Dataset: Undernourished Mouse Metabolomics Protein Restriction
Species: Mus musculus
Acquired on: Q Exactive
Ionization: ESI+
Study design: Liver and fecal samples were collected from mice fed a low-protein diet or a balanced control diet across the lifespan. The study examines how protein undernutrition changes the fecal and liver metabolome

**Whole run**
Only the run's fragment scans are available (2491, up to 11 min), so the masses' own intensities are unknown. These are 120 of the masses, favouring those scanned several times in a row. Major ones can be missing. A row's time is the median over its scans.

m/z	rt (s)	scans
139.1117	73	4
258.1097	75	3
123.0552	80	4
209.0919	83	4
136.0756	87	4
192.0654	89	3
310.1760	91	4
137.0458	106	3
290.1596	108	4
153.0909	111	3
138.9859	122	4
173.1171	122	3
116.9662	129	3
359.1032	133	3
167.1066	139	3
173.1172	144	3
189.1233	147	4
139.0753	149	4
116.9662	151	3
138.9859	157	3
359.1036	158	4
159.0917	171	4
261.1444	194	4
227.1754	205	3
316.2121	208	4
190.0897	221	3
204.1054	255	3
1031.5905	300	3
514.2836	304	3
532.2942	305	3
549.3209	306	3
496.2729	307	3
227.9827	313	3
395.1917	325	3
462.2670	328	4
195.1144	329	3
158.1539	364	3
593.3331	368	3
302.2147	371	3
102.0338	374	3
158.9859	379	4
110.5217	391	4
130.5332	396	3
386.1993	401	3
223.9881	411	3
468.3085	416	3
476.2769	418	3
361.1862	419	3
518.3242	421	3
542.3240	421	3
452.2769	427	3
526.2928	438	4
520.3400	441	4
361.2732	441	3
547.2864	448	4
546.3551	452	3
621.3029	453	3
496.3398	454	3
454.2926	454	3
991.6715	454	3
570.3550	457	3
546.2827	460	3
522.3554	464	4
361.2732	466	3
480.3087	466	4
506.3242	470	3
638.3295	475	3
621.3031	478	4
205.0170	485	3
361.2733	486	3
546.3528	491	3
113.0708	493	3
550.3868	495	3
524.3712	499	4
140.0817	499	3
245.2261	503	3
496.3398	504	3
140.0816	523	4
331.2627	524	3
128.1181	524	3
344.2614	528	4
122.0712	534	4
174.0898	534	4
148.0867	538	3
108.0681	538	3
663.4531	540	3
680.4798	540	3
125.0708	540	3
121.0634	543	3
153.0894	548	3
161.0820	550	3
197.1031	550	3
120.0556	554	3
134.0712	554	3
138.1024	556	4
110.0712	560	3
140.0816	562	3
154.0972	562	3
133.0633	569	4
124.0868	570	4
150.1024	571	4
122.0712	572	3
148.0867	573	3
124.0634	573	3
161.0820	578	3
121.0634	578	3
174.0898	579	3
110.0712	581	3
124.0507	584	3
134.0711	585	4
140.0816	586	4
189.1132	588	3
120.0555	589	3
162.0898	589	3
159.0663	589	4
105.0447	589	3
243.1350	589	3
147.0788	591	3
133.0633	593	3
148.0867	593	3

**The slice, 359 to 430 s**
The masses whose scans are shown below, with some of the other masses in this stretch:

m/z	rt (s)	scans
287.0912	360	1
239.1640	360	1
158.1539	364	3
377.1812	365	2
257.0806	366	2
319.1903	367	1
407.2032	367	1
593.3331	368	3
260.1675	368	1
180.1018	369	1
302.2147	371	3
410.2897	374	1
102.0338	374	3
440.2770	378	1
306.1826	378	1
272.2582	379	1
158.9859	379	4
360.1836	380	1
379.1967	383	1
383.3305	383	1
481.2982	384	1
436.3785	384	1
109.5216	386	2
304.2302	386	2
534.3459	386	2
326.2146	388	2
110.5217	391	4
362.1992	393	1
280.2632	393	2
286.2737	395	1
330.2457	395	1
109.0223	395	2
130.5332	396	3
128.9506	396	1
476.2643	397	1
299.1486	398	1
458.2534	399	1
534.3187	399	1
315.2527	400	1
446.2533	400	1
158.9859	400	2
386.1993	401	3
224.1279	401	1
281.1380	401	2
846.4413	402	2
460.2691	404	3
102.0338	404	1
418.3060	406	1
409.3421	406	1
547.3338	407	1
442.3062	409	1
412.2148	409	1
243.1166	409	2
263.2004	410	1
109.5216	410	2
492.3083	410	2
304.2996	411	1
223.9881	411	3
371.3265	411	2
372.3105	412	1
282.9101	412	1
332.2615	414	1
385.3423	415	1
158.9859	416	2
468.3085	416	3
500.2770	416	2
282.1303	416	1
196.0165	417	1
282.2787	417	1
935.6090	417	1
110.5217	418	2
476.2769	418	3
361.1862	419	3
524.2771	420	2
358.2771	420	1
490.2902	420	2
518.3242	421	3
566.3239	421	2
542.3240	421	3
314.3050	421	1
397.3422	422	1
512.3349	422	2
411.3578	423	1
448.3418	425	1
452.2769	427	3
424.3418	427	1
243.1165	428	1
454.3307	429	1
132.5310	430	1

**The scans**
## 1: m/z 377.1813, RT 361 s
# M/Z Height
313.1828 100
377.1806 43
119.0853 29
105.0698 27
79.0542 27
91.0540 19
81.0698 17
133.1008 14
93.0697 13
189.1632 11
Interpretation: Tentative formulas, best first: C18H33O4S2+ 0.11. Small ions: 133.1008 C10H13+, 119.0853 C9H11+, 105.0698 C8H9+, 93.0697 C7H9+, 91.0540 C7H7+, 81.0698 C6H9+, 79.0542 C6H7+.

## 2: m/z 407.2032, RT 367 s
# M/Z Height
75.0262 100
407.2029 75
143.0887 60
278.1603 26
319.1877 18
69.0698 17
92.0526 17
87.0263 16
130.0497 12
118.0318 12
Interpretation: Neutral losses: C5H7NO3 to 278.1603. Small ions: 130.0497 C5H8NO3+, 69.0698 C5H9+.

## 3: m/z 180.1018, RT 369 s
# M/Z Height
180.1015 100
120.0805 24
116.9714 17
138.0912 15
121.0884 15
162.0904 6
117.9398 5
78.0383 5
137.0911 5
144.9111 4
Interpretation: Likely formula C10H13NO2 ([M+H]+, ion C10H14NO2+). Estimated probability 0.82.
Fragment ions:
- m/z 180.1015 C10H14NO2+ (precursor)
- m/z 162.0904 C10H12NO+ (loss of H2O)
- m/z 138.0912 C8H12NO+ (loss of C2H2O)
- m/z 121.0884 C8H11N+•
- m/z 120.0805 C8H10N+ (loss of C2H4O2)
Candidates for C10H13NO2 [M+H]+, with the chance of each:
- N-[4-(2-hydroxyethyl)phenyl]acetamide, CC(=O)Nc1ccc(CCO)cc1, p=11%
- C=CCC1C(CO)=CN2C(=O)CC12, p=5%
- something else, p=84%

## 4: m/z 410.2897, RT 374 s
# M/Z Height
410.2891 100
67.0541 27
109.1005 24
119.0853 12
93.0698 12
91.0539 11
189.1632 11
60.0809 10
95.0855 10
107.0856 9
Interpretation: Likely formula C23H39NO5 ([M+H]+, ion C23H40NO5+). Estimated probability 0.78.
Fragment ions:
- m/z 410.2891 C23H40NO5+ (precursor)
- m/z 189.1632 C14H21+
- m/z 119.0853 C9H11+
- m/z 109.1005 C8H13+
- m/z 107.0856 C8H11+
- m/z 95.0855 C7H11+
- m/z 93.0698 C7H9+
- m/z 91.0539 C7H7+
- m/z 67.0541 C5H7+
- m/z 60.0809 C3H10N+

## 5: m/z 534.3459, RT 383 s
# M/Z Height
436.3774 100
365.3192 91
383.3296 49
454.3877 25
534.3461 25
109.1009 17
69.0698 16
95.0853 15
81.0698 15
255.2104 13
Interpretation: Tentative formulas, best first: C27H54NO5P2+ 0.08. Neutral losses: SO3 to 454.3877. Small ions: 109.1009 C8H13+, 95.0853 C7H11+, 81.0698 C6H9+, 69.0698 C5H9+.

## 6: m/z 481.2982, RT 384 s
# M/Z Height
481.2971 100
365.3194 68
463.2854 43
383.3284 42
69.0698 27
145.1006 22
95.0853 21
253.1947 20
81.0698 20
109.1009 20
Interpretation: Likely formula C27H48O7S ([M+H-2H2O]+, ion C27H45O5S+). Estimated probability 0.92. Likely class: Steroids and steroid derivatives.
Fragment ions:
- m/z 481.2971 C27H45O5S+ (precursor)
- m/z 463.2854 C27H43O4S+ (loss of H2O)
- m/z 253.1947 C19H25+
- m/z 145.1006 C11H13+
- m/z 109.1009 C8H13+
- m/z 95.0853 C7H11+
- m/z 81.0698 C6H9+
- m/z 69.0698 C5H9+
Candidates for C27H48O7S [M+H-2H2O]+, with the chance of each:
- CC(CCCC(C)C1CCC2C3C(O)CC4CC(O)CCC4(C)C3CC(O)C12C)COS(=O)(=O)O (in silico), p=10%
- something else, p=90%

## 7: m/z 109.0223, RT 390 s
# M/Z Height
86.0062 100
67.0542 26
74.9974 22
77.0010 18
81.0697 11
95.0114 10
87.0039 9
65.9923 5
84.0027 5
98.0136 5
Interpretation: No annotation.

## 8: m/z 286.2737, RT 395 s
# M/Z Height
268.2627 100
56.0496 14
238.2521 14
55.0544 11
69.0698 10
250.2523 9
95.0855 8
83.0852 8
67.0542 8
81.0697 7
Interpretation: Likely formula C17H35NO2 ([M+H]+, ion C17H36NO2+). Estimated probability 0.96. Likely class: Organooxygen compounds.
Fragment ions:
- m/z 268.2627 C17H34NO+ (loss of H2O)
- m/z 250.2523 C17H32N+ (loss of 2 H2O)
- m/z 238.2521 C16H32N+ (loss of CH4O2)
- m/z 95.0855 C7H11+
- m/z 83.0852 C6H11+
- m/z 81.0697 C6H9+
- m/z 69.0698 C5H9+
- m/z 67.0542 C5H7+
- m/z 56.0496 C3H6N+
- m/z 55.0544 C4H7+

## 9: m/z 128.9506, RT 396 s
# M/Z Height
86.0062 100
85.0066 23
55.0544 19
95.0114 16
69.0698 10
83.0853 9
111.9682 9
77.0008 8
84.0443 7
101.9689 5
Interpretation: No annotation.

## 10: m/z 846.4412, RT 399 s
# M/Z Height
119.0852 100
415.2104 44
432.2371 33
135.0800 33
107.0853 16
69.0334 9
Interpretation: Small ions: 135.0800 C9H11O+, 119.0852 C9H11+, 107.0853 C8H11+, 69.0334 C4H5O+.

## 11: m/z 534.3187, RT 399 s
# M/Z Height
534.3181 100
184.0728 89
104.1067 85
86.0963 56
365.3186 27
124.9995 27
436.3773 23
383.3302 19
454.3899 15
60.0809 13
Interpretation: Tentatively the lipid PC 18:2 (C26H48NO8P, [M+H]+). Estimated probability 0.62.
Fragment ions:
- m/z 534.3181 C26H49NO8P+ (precursor)
- m/z 184.0728 C5H15NO4P+
- m/z 124.9995 C2H6O4P+
- m/z 104.1067 C5H14NO+
- m/z 86.0963 C5H12N+
- m/z 60.0809 C3H10N+

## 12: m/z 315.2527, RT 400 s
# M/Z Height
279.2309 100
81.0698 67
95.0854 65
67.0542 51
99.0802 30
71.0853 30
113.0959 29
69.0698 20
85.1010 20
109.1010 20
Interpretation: Likely formula C18H34O4 ([M+H]+, ion C18H35O4+). Estimated probability 0.91. Likely class: Fatty Acyls.
Fragment ions:
- m/z 279.2309 C18H31O2+ (loss of 2 H2O)
- m/z 113.0959 C7H13O+
- m/z 109.1010 C8H13+
- m/z 99.0802 C6H11O+
- m/z 95.0854 C7H11+
- m/z 85.1010 C6H13+
- m/z 81.0698 C6H9+
- m/z 71.0853 C5H11+
- m/z 69.0698 C5H9+
- m/z 67.0542 C5H7+

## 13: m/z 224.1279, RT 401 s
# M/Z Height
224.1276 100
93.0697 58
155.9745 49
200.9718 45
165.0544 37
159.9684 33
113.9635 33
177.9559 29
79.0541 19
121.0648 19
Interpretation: Composition C12H18NO3+; not identified further.

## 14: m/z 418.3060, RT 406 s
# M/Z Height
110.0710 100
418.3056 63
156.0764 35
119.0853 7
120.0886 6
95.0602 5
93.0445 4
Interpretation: Tentatively the lipid FA 18:2 amide of histidine (C24H39N3O3, [M+H]+). Estimated probability 0.52.
Fragment ions:
- m/z 418.3056 C24H40N3O3+ (precursor)
- m/z 156.0764 C6H10N3O2+
- m/z 119.0853 C9H11+
- m/z 110.0710 C5H8N3+
- m/z 95.0602 C5H7N2+

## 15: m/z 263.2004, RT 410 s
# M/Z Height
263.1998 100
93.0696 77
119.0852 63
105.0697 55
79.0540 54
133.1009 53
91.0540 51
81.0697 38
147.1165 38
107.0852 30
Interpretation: Composition C17H27O2+; not identified further. Estimated probability 1.00.
Fragment ions:
- m/z 263.1998 C17H27O2+ (precursor)
- m/z 147.1165 C11H15+
- m/z 133.1009 C10H13+
- m/z 119.0852 C9H11+
- m/z 107.0852 C8H11+
- m/z 105.0697 C8H9+
- m/z 93.0696 C7H9+
- m/z 91.0540 C7H7+
- m/z 81.0697 C6H9+
- m/z 79.0540 C6H7+

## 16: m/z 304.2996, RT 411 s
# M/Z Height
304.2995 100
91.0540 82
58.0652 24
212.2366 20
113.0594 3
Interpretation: [M]+ of C21H38N: Benzododecinium, CCCCCCCCCCCC[N+](C)(C)Cc1ccccc1, or an isomer much like it. Estimated probability 0.97.
Fragment ions:
- m/z 304.2995 C21H38N+ (precursor)
- m/z 212.2366 C14H30N+ (loss of C7H8)
- m/z 91.0540 C7H7+
- m/z 58.0652 C3H8N+

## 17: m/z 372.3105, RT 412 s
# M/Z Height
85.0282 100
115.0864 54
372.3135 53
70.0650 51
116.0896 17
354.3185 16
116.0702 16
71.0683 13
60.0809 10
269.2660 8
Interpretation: Small ions: 116.0702 C5H10NO2+, 115.0864 C5H11N2O+, 85.0282 C4H5O2+, 70.0650 C4H8N+, 60.0809 C3H10N+.

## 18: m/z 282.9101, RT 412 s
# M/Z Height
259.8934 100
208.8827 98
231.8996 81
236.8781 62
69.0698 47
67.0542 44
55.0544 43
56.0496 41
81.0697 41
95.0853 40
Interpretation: Reads as inorganic or metal-containing ion. A better scan would help confirm this. Estimated probability 0.78.

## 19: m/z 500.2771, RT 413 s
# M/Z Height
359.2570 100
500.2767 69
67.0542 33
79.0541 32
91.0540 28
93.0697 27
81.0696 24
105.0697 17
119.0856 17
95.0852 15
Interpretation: Level 3: LPE 20:5 | C25H42NO7P | [M+H]+.
Fragment ions:
- m/z 500.2767 C25H43NO7P+ (precursor)
- m/z 359.2570 C23H35O3+
- m/z 119.0856 C9H11+
- m/z 105.0697 C8H9+
- m/z 95.0852 C7H11+
- m/z 93.0697 C7H9+
- m/z 91.0540 C7H7+
- m/z 81.0696 C6H9+
- m/z 79.0541 C6H7+
- m/z 67.0542 C5H7+

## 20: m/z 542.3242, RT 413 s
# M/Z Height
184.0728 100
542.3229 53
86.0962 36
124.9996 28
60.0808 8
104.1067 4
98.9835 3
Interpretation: lysophosphatidylcholine; LPC 20:5; C28H48NO7P; [M+H]+.
Fragment ions:
- m/z 542.3229 C28H49NO7P+ (precursor)
- m/z 184.0728 C5H15NO4P+
- m/z 124.9996 C2H6O4P+
- m/z 86.0962 C5H12N+
- m/z 60.0808 C3H10N+

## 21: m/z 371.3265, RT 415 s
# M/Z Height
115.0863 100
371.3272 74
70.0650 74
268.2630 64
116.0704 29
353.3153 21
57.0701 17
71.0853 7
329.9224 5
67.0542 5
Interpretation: Composition C21H43N2O3+; not identified further. Estimated probability 1.00. Likely class: Carboxylic acids and derivatives.
Fragment ions:
- m/z 371.3272 C21H43N2O3+ (precursor)
- m/z 353.3153 C21H41N2O2+ (loss of H2O)
- m/z 268.2630 C17H34NO+
- m/z 116.0704 C5H10NO2+
- m/z 115.0863 C5H11N2O+
- m/z 71.0853 C5H11+
- m/z 70.0650 C4H8N+
- m/z 67.0542 C5H7+
- m/z 57.0701 C4H9+

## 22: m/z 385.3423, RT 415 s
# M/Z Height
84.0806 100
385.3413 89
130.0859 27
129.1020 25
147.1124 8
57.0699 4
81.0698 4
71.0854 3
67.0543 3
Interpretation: Lys-C16:0, C22H44N2O3, [M+H]+, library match (level 2). SMILES CCCCCCCCCCCCCCCC(=O)NC(CCCCN)C(=O)O The spectrum does not separate it from CCCCCCCCCCCCCCCC(=O)NCCCCC(N)C(=O)O. Belongs to Carboxylic acids and derivatives.
Fragment ions:
- m/z 385.3413 C22H45N2O3+ (precursor)
- m/z 147.1124 C6H15N2O2+
- m/z 130.0859 C6H12NO2+
- m/z 129.1020 C6H13N2O+
- m/z 84.0806 C5H10N+
- m/z 81.0698 C6H9+
- m/z 71.0854 C5H11+
- m/z 67.0543 C5H7+
- m/z 57.0699 C4H9+

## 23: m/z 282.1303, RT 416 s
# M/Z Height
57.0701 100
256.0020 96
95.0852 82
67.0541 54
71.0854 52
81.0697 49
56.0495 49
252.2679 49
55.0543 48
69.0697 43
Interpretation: Small ions: 95.0852 C7H11+, 81.0697 C6H9+, 71.0854 C5H11+, 69.0697 C5H9+, 67.0541 C5H7+, 57.0701 C4H9+, 56.0495 C3H6N+, 55.0543 C4H7+.

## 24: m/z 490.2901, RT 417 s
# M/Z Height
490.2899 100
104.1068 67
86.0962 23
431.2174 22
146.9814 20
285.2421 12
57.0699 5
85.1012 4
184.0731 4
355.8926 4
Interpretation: LPC 14:0, C22H46NO7P, [M+Na]+ (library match).
Fragment ions:
- m/z 490.2899 C22H46NNaO7P+ (precursor)
- m/z 431.2174 C19H37NaO7P+ (loss of C3H9N)
- m/z 285.2421 C17H33O3+
- m/z 146.9814 C2H5NaO4P+
- m/z 104.1068 C5H14NO+
- m/z 86.0962 C5H12N+
- m/z 85.1012 C6H13+
- m/z 57.0699 C4H9+

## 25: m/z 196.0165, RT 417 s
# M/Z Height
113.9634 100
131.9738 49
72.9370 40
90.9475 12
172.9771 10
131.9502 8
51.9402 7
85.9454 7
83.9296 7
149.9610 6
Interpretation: Reads as inorganic or metal-containing ion. Estimated probability 0.80.

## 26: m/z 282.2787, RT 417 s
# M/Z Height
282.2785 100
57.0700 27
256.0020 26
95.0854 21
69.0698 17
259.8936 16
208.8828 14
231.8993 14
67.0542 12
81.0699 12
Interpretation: Composition C18H36NO+; not identified further. Estimated probability 0.99.
Fragment ions:
- m/z 282.2785 C18H36NO+ (precursor)
- m/z 95.0854 C7H11+
- m/z 81.0699 C6H9+
- m/z 69.0698 C5H9+
- m/z 67.0542 C5H7+
- m/z 57.0700 C4H9+

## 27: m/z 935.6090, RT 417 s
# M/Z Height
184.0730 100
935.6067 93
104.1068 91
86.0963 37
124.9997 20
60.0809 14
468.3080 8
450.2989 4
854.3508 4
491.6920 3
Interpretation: Elutes with scan 24, and the two masses fit one molecule, C22H46NO7P, as [M+Na]+ there and [2M+H]+ here. So this ion is probably C44H93N2O14P2+.
Fragment ions:
- m/z 935.6067 C44H93N2O14P2+ (precursor)
- m/z 468.3080 C22H47NO7P+
- m/z 184.0730 C5H15NO4P+
- m/z 124.9997 C2H6O4P+
- m/z 104.1068 C5H14NO+
- m/z 86.0963 C5H12N+
- m/z 60.0809 C3H10N+

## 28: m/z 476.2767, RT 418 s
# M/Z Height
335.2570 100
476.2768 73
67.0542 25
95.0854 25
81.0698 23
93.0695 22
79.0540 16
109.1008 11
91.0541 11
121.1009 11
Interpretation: Level 3: LPE 18:3 | C23H42NO7P | [M+H]+.
Fragment ions:
- m/z 476.2768 C23H43NO7P+ (precursor)
- m/z 335.2570 C21H35O3+
- m/z 121.1009 C9H13+
- m/z 109.1008 C8H13+
- m/z 95.0854 C7H11+
- m/z 93.0695 C7H9+
- m/z 91.0541 C7H7+
- m/z 81.0698 C6H9+
- m/z 79.0540 C6H7+
- m/z 67.0542 C5H7+

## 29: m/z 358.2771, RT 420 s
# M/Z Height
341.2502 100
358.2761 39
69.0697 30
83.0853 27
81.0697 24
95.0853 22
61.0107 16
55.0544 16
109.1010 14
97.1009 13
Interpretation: Best formula C20H39NO2S as [M+H]+; not identified further.
Fragment ions:
- m/z 358.2761 C20H40NO2S+ (precursor)
- m/z 341.2502 C20H37O2S+ (loss of NH3)
- m/z 109.1010 C8H13+
- m/z 97.1009 C7H13+
- m/z 95.0853 C7H11+
- m/z 83.0853 C6H11+
- m/z 81.0697 C6H9+
- m/z 69.0697 C5H9+
- m/z 61.0107 C2H5S+
- m/z 55.0544 C4H7+

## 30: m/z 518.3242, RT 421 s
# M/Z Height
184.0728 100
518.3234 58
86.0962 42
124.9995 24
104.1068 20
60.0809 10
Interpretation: Fragments are those of a lysophosphatidylcholine. Mass fits LPC 18:3, C26H48NO7P, as [M+H]+.
Fragment ions:
- m/z 518.3234 C26H49NO7P+ (precursor)
- m/z 184.0728 C5H15NO4P+
- m/z 124.9995 C2H6O4P+
- m/z 104.1068 C5H14NO+
- m/z 86.0962 C5H12N+
- m/z 60.0809 C3H10N+

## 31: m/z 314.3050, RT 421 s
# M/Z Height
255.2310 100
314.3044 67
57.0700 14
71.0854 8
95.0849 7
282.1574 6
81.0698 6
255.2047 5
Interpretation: Tentatively trimethyl(2-tetradecanoyloxyethyl)azanium, CCCCCCCCCCCCCC(=O)OCC[N+](C)(C)C or a related isomer (C19H40NO2, [M]+). Estimated probability 0.54. Likely class: Organonitrogen compounds.
Fragment ions:
- m/z 314.3044 C19H40NO2+ (precursor)
- m/z 255.2310 C16H31O2+ (loss of C3H9N)
- m/z 95.0849 C7H11+
- m/z 81.0698 C6H9+
- m/z 71.0854 C5H11+
- m/z 57.0700 C4H9+

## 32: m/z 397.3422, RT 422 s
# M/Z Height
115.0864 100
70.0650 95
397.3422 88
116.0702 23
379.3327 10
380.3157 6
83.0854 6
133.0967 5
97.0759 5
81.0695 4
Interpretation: Likely formula C23H44N2O3 ([M+H]+, ion C23H45N2O3+). Estimated probability 0.97. Likely class: Carboxylic acids and derivatives.
Fragment ions:
- m/z 397.3422 C23H45N2O3+ (precursor)
- m/z 380.3157 C23H42NO3+ (loss of NH3)
- m/z 133.0967 C5H13N2O2+
- m/z 116.0702 C5H10NO2+
- m/z 115.0864 C5H11N2O+
- m/z 97.0759 C5H9N2+
- m/z 83.0854 C6H11+
- m/z 81.0695 C6H9+
- m/z 70.0650 C4H8N+

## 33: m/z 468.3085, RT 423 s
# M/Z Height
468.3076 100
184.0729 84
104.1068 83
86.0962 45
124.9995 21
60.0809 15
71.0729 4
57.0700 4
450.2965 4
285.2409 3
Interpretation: Elutes with scan 24, and the two masses fit one molecule, C22H46NO7P, as [M+Na]+ there and [M+H]+ here. Level 3: LPC 14:0 | C22H46NO7P | [M+H]+.
Fragment ions:
- m/z 468.3076 C22H47NO7P+ (precursor)
- m/z 450.2965 C22H45NO6P+ (loss of H2O)
- m/z 184.0729 C5H15NO4P+
- m/z 124.9995 C2H6O4P+
- m/z 104.1068 C5H14NO+
- m/z 86.0962 C5H12N+
- m/z 60.0809 C3H10N+
- m/z 57.0700 C4H9+

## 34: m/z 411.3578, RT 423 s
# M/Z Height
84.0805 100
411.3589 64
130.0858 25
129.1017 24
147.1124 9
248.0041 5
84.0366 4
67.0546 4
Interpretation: Likely formula C24H46N2O3 ([M+H]+, ion C24H47N2O3+). Estimated probability 1.00. Likely class: Carboxylic acids and derivatives.
Fragment ions:
- m/z 411.3589 C24H47N2O3+ (precursor)
- m/z 147.1124 C6H15N2O2+
- m/z 130.0858 C6H12NO2+
- m/z 129.1017 C6H13N2O+
- m/z 84.0805 C5H10N+
- m/z 67.0546 C5H7+

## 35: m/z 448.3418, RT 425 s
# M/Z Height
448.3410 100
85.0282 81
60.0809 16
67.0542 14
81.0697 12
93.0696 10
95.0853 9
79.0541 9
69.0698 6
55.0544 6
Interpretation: CAR 20:4, C27H45NO4, [M+H]+ (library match). Compound class: acylcarnitine.
Fragment ions:
- m/z 448.3410 C27H46NO4+ (precursor)
- m/z 95.0853 C7H11+
- m/z 93.0696 C7H9+
- m/z 85.0282 C4H5O2+
- m/z 81.0697 C6H9+
- m/z 79.0541 C6H7+
- m/z 69.0698 C5H9+
- m/z 67.0542 C5H7+
- m/z 60.0809 C3H10N+
- m/z 55.0544 C4H7+

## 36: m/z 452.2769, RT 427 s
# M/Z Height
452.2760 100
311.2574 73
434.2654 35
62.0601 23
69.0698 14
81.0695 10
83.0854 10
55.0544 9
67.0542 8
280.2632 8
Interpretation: Lipid: LPE 16:1 (C21H42NO7P, [M+H]+).
Fragment ions:
- m/z 452.2760 C21H43NO7P+ (precursor)
- m/z 434.2654 C21H41NO6P+ (loss of H2O)
- m/z 311.2574 C19H35O3+
- m/z 280.2632 C18H34NO+
- m/z 83.0854 C6H11+
- m/z 81.0695 C6H9+
- m/z 69.0698 C5H9+
- m/z 67.0542 C5H7+
- m/z 62.0601 C2H8NO+
- m/z 55.0544 C4H7+

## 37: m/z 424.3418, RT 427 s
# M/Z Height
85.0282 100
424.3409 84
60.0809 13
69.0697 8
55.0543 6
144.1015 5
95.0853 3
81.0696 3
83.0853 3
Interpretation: Composition C25H46NO4+; not identified further. Estimated probability 1.00. Likely class: Fatty Acyls.
Fragment ions:
- m/z 424.3409 C25H46NO4+ (precursor)
- m/z 144.1015 C7H14NO2+
- m/z 85.0282 C4H5O2+
- m/z 69.0697 C5H9+
- m/z 60.0809 C3H10N+
- m/z 55.0543 C4H7+

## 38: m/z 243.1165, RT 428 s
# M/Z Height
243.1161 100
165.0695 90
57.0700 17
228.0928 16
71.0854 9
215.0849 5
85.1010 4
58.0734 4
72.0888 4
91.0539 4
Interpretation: Composition C19H15+; not identified further. Estimated probability 1.00. Likely class: Triphenyl compounds.
Fragment ions:
- m/z 243.1161 C19H15+ (precursor)
- m/z 228.0928 C18H12+•
- m/z 215.0849 C17H11+ (loss of C2H4)
- m/z 165.0695 C13H9+ (loss of C6H6)
- m/z 91.0539 C7H7+

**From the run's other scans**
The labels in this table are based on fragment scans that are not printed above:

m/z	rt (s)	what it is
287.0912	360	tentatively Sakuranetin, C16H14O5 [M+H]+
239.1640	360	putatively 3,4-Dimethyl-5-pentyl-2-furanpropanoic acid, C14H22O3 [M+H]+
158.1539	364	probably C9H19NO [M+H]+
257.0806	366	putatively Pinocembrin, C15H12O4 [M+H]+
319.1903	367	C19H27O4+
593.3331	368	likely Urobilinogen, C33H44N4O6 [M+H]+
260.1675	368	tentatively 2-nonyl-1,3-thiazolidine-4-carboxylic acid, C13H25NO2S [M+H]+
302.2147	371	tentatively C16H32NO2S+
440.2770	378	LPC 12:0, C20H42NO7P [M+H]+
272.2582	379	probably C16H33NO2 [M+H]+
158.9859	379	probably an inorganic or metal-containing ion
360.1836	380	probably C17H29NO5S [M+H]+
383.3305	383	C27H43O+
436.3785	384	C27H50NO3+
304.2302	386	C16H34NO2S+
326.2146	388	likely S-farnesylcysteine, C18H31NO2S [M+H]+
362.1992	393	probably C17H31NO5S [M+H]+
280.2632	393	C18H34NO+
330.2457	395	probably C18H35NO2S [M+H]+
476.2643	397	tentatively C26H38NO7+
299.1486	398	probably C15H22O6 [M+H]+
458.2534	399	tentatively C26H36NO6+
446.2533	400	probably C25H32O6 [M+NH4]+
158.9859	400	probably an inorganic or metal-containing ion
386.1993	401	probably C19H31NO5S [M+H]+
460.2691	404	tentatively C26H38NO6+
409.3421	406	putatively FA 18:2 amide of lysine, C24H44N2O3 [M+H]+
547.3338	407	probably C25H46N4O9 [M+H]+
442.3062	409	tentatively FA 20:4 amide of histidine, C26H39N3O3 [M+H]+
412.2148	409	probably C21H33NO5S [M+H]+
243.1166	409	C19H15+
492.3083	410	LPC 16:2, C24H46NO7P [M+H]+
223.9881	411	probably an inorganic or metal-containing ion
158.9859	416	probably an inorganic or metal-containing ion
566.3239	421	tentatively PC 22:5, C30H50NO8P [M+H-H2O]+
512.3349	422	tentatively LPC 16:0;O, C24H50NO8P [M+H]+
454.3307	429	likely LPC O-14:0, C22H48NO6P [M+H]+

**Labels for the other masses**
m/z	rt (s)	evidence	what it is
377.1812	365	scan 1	not assigned
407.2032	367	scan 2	not assigned
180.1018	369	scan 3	probably C10H13NO2 [M+H]+
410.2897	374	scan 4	probably C23H39NO5 [M+H]+
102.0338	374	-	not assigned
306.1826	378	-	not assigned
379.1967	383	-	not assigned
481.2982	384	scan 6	probably C27H48O7S [M+H-2H2O]+
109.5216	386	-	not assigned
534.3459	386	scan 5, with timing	probably [M+NH4]+ of the molecule that gives 481.2982 (C27H48O7S)
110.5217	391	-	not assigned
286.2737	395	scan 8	probably C17H35NO2 [M+H]+
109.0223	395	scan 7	not assigned
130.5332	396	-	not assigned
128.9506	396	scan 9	not assigned
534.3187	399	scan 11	tentatively PC 18:2, C26H48NO8P [M+H]+
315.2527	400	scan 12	probably C18H34O4 [M+H]+
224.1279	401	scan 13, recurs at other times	probably C12H18NO3+ (perhaps background, or a peak's tail)
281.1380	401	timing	probably [M+H-H2O]+ of the molecule that gives 299.1486 (C15H22O6)
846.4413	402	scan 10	not assigned
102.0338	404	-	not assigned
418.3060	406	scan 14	tentatively FA 18:2 amide of histidine, C24H39N3O3 [M+H]+
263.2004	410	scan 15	C17H27O2+
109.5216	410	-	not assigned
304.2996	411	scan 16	Benzododecinium or an isomer, C21H38N [M]+, usually a lab contaminant
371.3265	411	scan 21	C21H43N2O3+
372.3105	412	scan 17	not assigned
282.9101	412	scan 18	probably an inorganic or metal-containing ion
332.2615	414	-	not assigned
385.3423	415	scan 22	putatively Lys-C16:0 or an isomer, C22H44N2O3 [M+H]+
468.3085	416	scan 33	LPC 14:0, C22H46NO7P [M+H]+
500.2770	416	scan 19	LPE 20:5, C25H42NO7P [M+H]+
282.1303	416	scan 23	not assigned
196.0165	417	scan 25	probably an inorganic or metal-containing ion
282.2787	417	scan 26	C18H36NO+
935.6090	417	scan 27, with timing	probably [2M+H]+ of the molecule that gives 468.3085 (LPC 14:0)
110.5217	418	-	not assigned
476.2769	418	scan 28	LPE 18:3, C23H42NO7P [M+H]+
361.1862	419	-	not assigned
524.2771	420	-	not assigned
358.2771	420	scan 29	probably C20H39NO2S [M+H]+
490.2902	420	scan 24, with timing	probably [M+Na]+ of the molecule that gives 468.3085 (LPC 14:0)
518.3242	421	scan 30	LPC 18:3, C26H48NO7P [M+H]+
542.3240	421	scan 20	LPC 20:5, C28H48NO7P [M+H]+
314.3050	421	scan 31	tentatively trimethyl(2-tetradecanoyloxyethyl)azanium or an isomer, C19H40NO2 [M]+
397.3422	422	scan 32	probably C23H44N2O3 [M+H]+
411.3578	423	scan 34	probably C24H46N2O3 [M+H]+
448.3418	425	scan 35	putatively CAR 20:4, C27H45NO4 [M+H]+
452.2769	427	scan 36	LPE 16:1, C21H42NO7P [M+H]+
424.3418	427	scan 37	C25H46NO4+
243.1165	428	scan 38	C19H15+
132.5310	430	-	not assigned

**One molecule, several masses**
- At 384 s, 2 masses probably come from one molecule, C27H48O7S: 481.2982 [M+H-2H2O]+ and 534.3459 [M+NH4]+.
- At 398 s, 2 masses probably come from one molecule, C15H22O6: 299.1486 [M+H]+ and 281.1380 [M+H-H2O]+.
- At 416 s, 3 masses probably come from one molecule, LPC 14:0 (C22H46NO7P): 468.3085 [M+H]+, 490.2902 [M+Na]+ and 935.6090 [2M+H]+.